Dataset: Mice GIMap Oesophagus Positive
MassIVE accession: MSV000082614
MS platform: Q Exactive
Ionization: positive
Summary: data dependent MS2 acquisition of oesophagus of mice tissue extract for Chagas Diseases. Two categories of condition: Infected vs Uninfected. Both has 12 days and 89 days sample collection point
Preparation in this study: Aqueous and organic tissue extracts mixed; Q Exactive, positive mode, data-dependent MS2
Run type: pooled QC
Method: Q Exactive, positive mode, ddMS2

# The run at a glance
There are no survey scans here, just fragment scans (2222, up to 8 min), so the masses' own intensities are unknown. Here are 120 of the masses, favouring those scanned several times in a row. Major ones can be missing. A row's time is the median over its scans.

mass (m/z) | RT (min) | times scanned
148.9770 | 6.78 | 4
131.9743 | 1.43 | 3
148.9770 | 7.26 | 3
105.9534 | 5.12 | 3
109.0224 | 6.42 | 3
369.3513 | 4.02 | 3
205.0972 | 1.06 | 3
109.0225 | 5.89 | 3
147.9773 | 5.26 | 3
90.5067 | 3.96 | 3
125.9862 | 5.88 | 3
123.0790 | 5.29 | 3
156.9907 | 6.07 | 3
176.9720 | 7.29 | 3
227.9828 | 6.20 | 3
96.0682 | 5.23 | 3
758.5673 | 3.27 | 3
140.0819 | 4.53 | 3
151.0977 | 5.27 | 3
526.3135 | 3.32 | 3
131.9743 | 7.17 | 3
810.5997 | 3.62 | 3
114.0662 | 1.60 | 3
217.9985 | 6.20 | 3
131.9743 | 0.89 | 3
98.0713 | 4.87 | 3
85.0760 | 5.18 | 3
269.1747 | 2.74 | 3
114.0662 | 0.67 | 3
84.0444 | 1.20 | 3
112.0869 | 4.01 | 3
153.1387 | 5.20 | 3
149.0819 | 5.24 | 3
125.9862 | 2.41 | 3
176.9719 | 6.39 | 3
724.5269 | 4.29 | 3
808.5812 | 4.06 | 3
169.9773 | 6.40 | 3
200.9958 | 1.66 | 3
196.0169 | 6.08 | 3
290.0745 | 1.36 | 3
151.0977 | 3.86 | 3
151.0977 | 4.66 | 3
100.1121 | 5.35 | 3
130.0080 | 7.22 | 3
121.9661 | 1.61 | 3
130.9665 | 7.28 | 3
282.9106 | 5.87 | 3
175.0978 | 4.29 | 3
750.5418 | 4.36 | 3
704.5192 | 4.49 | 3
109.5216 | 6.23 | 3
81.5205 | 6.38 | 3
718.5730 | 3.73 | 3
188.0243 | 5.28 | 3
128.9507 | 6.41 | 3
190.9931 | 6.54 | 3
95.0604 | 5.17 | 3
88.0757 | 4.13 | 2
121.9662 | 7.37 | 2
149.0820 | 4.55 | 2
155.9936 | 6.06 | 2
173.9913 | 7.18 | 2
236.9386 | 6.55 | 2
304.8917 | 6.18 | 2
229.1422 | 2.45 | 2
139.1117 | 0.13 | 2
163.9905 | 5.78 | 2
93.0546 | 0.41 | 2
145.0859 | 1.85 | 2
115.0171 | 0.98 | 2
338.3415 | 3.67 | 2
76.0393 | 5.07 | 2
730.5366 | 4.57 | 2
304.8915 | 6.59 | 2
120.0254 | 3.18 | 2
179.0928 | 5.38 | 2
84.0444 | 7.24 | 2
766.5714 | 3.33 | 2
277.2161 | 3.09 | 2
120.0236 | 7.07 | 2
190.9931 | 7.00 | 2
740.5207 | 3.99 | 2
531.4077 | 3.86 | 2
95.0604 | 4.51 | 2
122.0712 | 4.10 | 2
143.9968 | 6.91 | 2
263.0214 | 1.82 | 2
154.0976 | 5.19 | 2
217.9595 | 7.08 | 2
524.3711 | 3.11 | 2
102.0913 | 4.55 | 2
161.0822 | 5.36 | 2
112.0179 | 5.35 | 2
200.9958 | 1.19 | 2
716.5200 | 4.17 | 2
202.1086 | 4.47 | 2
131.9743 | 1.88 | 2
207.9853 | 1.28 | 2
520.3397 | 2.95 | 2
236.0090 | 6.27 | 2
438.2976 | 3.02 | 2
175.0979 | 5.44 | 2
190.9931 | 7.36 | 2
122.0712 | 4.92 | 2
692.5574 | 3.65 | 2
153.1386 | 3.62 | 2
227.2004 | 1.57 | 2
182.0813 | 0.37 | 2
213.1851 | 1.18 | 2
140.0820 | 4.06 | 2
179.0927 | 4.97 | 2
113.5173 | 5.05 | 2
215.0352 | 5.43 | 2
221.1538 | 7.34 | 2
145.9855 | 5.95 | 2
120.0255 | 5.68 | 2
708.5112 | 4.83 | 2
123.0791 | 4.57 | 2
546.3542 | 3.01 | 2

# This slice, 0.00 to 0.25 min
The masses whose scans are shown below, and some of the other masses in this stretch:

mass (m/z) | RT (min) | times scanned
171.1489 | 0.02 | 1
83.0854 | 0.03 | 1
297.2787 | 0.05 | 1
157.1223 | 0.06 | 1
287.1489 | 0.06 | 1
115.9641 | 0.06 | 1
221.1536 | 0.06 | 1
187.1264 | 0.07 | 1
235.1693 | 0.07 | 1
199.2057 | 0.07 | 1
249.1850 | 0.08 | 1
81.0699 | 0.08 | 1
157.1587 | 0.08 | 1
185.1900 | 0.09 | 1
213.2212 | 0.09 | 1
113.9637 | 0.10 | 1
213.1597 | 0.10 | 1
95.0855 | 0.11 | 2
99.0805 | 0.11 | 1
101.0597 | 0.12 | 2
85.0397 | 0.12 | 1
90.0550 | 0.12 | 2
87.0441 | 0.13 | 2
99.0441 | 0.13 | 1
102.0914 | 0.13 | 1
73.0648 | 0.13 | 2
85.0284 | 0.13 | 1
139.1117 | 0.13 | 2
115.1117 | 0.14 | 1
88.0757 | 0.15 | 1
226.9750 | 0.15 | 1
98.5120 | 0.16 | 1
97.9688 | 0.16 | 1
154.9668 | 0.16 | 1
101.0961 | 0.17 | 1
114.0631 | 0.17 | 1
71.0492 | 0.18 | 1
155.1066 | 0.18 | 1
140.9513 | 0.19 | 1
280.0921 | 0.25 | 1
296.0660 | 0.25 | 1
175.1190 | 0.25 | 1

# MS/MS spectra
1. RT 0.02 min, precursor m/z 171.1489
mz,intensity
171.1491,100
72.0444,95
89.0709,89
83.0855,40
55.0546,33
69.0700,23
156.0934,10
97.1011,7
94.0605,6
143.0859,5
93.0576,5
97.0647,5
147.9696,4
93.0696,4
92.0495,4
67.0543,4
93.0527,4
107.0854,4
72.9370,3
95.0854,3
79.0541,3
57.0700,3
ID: C9H19N2O+; most likely C9H18N2O as [M+H]+. No structure assigned. Confidence 0.89.
Chance of each structure for C9H18N2O [M+H]+: 3-Cyclohexyl-1,1-dimethylurea, CN(C)C(=O)NC1CCCCC1: 31% | other: 69%
Peak formulas, by exact mass: 55.0546 C4H7+ | 67.0543 C5H7+ | 69.0700 C5H9+ | 72.0444 C3H6NO+ loss of C6H13N | 83.0855 C6H11+ loss of C3H8N2O | 89.0709 C3H9N2O+ loss of C6H10 | 92.0495 C6H6N+ | 93.0696 C7H9+ | 97.0647 C6H9O+ loss of C3H10N2 | 97.1011 C7H13+ loss of C2H6N2O | 107.0854 C8H11+ | 171.1491 C9H19N2O+ (precursor)

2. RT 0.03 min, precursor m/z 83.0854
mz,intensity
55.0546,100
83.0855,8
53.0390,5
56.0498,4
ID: The ion is C6H11+. Confidence 0.99.
Peak formulas, by exact mass: 53.0390 C4H5+ loss of C2H6 | 55.0546 C4H7+ loss of C2H4 | 83.0855 C6H11+ (precursor)

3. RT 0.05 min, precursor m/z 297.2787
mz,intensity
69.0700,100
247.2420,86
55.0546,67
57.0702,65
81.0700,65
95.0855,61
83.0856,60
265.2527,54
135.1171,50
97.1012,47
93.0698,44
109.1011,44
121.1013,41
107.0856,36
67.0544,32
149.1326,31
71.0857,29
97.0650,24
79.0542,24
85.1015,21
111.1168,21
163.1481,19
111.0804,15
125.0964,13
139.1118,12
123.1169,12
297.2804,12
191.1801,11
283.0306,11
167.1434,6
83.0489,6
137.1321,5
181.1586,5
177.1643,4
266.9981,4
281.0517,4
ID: A weak lead: FA 18:1 methyl ester, C19H36O2, [M+H]+. Confidence 0.65.
Peak formulas, by exact mass: 55.0546 C4H7+ | 57.0702 C4H9+ | 67.0544 C5H7+ | 69.0700 C5H9+ | 71.0857 C5H11+ | 79.0542 C6H7+ | 81.0700 C6H9+ | 83.0489 C5H7O+ | 83.0856 C6H11+ | 85.1015 C6H13+ | 93.0698 C7H9+ | 95.0855 C7H11+ | 97.0650 C6H9O+ | 97.1012 C7H13+ | 107.0856 C8H11+ | 109.1011 C8H13+ | 111.0804 C7H11O+ | 111.1168 C8H15+ | 121.1013 C9H13+ | 123.1169 C9H15+ | 125.0964 C8H13O+ | 135.1171 C10H15+ | 137.1321 C10H17+ | 139.1118 C9H15O+ | 149.1326 C11H17+ | 163.1481 C12H19+ | 167.1434 C11H19O+ | 181.1586 C12H21O+ | 247.2420 C18H31+ | 265.2527 C18H33O+ loss of CH4O | 297.2804 C19H37O2+ (precursor)

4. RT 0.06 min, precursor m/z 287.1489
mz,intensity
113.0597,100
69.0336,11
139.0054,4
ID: Tentatively C=C(C)C(=O)OCCOCCOCCOC(=O)C(=C)C (C14H22O6, [M+H]+). Confidence 0.68.
Chance of each structure for C14H22O6 [M+H]+: C=C(C)C(=O)OCCOCCOCCOC(=O)C(=C)C: 68% | other: 32%
Peak formulas, by exact mass: 69.0336 C4H5O+ | 113.0597 C6H9O2+

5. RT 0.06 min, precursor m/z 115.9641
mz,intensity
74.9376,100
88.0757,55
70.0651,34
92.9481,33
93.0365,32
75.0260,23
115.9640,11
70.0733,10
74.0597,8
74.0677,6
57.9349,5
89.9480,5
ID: Not annotated.

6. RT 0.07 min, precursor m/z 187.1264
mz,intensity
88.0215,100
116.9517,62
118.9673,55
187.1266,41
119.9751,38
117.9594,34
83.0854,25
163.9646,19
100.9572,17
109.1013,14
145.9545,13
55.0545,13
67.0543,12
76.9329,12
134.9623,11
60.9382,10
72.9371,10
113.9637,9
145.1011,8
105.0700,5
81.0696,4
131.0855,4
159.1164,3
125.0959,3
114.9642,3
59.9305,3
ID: Tentatively 3-cyclohexyl-1,1-dimethylthiourea, CN(C)C(=S)NC1CCCCC1 (C9H18N2S, [M+H]+). Much of the strong signal is not assigned to this ion.

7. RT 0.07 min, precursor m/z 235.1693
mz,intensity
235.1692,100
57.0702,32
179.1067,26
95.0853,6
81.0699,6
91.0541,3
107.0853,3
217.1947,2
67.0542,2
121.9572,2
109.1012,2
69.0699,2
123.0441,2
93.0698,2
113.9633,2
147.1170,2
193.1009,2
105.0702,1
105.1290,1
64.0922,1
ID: Tentatively 3,5-Ditert-butyl-4-hydroxybenzaldehyde, CC(C)(C)c1cc(C=O)cc(C(C)(C)C)c1O (C15H22O2, [M+H]+). Confidence 0.50.
Chance of each structure for C15H22O2 [M+H]+: 3,5-Ditert-butyl-4-hydroxybenzaldehyde, CC(C)(C)c1cc(C=O)cc(C(C)(C)C)c1O: 50% | 3,5-Di-tert-butylsalicylaldehyde, CC(C)(C)c1cc(C=O)c(O)c(C(C)(C)C)c1: 6% | other: 44%
Peak formulas, by exact mass: 57.0702 C4H9+ | 67.0542 C5H7+ | 69.0699 C5H9+ | 81.0699 C6H9+ | 91.0541 C7H7+ | 93.0698 C7H9+ | 95.0853 C7H11+ | 105.0702 C8H9+ | 107.0853 C8H11+ | 109.1012 C8H13+ | 123.0441 C7H7O2+ | 147.1170 C11H15+ loss of C4H8O2 | 179.1067 C11H15O2+ loss of C4H8 | 235.1692 C15H23O2+ (precursor)

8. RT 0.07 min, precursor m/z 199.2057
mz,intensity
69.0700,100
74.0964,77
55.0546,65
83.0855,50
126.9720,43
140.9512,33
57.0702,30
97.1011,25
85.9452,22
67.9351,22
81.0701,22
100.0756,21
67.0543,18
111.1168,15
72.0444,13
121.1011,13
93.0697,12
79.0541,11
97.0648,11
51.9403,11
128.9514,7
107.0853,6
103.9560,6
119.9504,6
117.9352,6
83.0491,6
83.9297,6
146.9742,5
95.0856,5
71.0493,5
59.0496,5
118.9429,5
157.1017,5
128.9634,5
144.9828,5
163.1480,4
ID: C13H27O+; most likely C13H26O as [M+H]+. No structure assigned. Confidence 0.93.
Peak formulas, by exact mass: 55.0546 C4H7+ | 57.0702 C4H9+ | 59.0496 C3H7O+ | 67.0543 C5H7+ | 69.0700 C5H9+ | 71.0493 C4H7O+ | 81.0701 C6H9+ | 83.0855 C6H11+ | 95.0856 C7H11+ | 97.1011 C7H13+ | 111.1168 C8H15+ loss of C5H12O

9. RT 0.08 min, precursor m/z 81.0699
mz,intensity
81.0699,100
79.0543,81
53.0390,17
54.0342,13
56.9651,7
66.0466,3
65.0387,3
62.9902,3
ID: The ion is C6H9+.

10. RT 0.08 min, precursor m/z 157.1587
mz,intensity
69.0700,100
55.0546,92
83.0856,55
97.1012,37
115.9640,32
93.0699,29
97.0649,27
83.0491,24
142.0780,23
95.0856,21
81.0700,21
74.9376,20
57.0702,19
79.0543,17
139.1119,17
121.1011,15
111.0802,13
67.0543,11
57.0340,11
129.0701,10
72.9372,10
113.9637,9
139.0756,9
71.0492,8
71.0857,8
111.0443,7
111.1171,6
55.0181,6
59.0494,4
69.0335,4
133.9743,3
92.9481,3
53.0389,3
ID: C10H21O+; most likely C10H20O as [M+H]+. No structure assigned. Confidence 0.97.
Peak formulas, by exact mass: 55.0546 C4H7+ | 57.0340 C3H5O+ | 57.0702 C4H9+ | 67.0543 C5H7+ | 69.0700 C5H9+ loss of C5H12O | 71.0492 C4H7O+ loss of C6H14 | 71.0857 C5H11+ loss of C5H10O | 81.0700 C6H9+ | 83.0856 C6H11+ loss of C4H10O | 95.0856 C7H11+ | 97.1012 C7H13+ loss of C3H8O | 111.1171 C8H15+ loss of C2H6O

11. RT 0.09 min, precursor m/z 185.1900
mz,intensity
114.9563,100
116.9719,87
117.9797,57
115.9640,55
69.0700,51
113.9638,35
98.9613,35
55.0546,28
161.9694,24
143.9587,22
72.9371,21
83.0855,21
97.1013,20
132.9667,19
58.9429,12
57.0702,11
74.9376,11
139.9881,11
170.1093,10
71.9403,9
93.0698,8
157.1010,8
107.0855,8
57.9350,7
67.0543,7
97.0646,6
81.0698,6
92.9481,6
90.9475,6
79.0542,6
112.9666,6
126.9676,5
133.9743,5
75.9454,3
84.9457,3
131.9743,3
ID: Likely inorganic or metal-containing ion. Confidence 0.80.

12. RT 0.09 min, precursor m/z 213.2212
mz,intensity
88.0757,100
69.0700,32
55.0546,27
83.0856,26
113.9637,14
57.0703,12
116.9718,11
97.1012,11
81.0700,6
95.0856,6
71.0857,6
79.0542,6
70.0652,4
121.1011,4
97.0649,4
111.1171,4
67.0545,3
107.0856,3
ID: C14H29O+; most likely C14H28O as [M+H]+. No structure assigned.

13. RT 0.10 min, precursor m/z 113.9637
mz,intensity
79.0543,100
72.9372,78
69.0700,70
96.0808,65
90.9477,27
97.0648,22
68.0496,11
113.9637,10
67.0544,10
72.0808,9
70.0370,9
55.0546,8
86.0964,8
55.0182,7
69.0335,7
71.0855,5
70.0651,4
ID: Reads as iron adduct ion (FeC2H4NO+). Confidence 0.97.

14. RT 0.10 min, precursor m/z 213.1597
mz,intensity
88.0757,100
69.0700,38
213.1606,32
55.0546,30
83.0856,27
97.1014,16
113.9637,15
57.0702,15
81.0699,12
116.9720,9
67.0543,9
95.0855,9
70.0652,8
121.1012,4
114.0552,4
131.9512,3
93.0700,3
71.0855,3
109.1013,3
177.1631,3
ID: C11H21N2O2+; most likely C11H20N2O2 as [M+H]+. No structure assigned. Confidence 0.73.
Peak formulas, by exact mass: 55.0546 C4H7+ | 57.0702 C4H9+ | 67.0543 C5H7+ | 69.0700 C5H9+ | 70.0652 C4H8N+ | 81.0699 C6H9+ | 83.0856 C6H11+ | 88.0757 C4H10NO+ | 95.0855 C7H11+ | 97.1014 C7H13+ | 213.1606 C11H21N2O2+ (precursor)

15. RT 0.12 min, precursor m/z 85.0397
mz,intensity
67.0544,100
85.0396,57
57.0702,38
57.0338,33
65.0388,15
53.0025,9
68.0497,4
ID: Small ions: 57.0338 C3H5O+.

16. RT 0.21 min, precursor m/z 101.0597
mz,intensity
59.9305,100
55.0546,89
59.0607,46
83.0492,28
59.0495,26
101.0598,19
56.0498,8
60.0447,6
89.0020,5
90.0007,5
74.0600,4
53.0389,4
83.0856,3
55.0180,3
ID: C5H9O2+; most likely C5H8O2 as [M+H]+. No structure assigned.

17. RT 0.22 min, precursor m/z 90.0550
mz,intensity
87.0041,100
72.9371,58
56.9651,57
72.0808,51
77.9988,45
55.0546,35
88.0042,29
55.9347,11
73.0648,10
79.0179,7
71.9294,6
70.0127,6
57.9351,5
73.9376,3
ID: The ion is C3H8NO2+. Much of the strong signal is not assigned to this ion.

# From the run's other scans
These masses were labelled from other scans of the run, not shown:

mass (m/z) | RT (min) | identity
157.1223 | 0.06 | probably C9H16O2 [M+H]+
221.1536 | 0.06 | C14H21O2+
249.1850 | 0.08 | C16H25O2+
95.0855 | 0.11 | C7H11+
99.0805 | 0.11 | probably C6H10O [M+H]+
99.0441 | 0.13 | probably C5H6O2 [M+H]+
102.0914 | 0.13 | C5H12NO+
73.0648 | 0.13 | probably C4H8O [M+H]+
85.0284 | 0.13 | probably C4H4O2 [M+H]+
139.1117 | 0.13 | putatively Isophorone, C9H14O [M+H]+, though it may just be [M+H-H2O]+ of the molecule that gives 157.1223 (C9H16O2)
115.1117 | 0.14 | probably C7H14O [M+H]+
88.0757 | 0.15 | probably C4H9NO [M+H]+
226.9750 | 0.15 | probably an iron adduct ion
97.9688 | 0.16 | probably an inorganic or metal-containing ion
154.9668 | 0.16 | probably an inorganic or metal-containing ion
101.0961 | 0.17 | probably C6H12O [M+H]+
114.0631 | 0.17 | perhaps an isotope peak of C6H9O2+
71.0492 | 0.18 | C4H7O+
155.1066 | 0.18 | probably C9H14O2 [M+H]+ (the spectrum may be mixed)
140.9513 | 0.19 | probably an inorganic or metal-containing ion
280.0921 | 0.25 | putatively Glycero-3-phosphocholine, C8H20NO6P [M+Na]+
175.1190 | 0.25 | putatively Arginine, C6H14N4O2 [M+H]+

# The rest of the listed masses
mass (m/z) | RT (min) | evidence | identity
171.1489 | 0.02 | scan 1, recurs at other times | probably C9H18N2O [M+H]+ (perhaps background, or a peak's tail)
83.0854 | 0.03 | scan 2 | C6H11+
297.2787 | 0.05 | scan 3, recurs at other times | tentatively FA 18:1 methyl ester, C19H36O2 [M+H]+ (perhaps background, or a peak's tail)
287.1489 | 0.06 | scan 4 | tentatively C=C(C)C(=O)OCCOCCOCCOC(=O)C(=C)C, C14H22O6 [M+H]+, usually a lab contaminant
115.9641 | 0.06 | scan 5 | unknown
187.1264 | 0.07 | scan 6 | tentatively 3-cyclohexyl-1,1-dimethylthiourea, C9H18N2S [M+H]+ (the spectrum may be mixed)
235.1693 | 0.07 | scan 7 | tentatively 3,5-Ditert-butyl-4-hydroxybenzaldehyde, C15H22O2 [M+H]+, usually a lab contaminant
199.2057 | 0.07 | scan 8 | probably C13H26O [M+H]+
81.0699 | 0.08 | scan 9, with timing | probably [M+H-H2O]+ of the molecule that gives 99.0805 (C6H10O)
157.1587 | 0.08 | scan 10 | probably C10H20O [M+H]+
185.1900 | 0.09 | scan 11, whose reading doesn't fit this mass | unknown
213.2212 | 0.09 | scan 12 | probably C14H28O [M+H]+
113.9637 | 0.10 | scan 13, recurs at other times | probably an iron adduct ion (perhaps background, or a peak's tail)
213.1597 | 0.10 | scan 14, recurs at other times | probably C11H20N2O2 [M+H]+ (perhaps background, or a peak's tail)
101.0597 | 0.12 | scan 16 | probably C5H8O2 [M+H]+
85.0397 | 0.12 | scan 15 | unknown
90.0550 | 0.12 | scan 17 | probably C3H8NO2+ (the spectrum may be mixed)
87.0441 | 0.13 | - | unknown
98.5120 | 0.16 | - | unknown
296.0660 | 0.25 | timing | probably [M+K]+ of the molecule that gives 280.0921 (putatively Glycero-3-phosphocholine)

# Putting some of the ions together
- At 0.11 min, 2 masses probably come from one molecule, C6H10O: 99.0805 [M+H]+ and 81.0699 [M+H-H2O]+.
- At 0.25 min, 2 masses probably come from one molecule, putatively Glycero-3-phosphocholine (C8H20NO6P): 280.0921 [M+Na]+ and 296.0660 [M+K]+.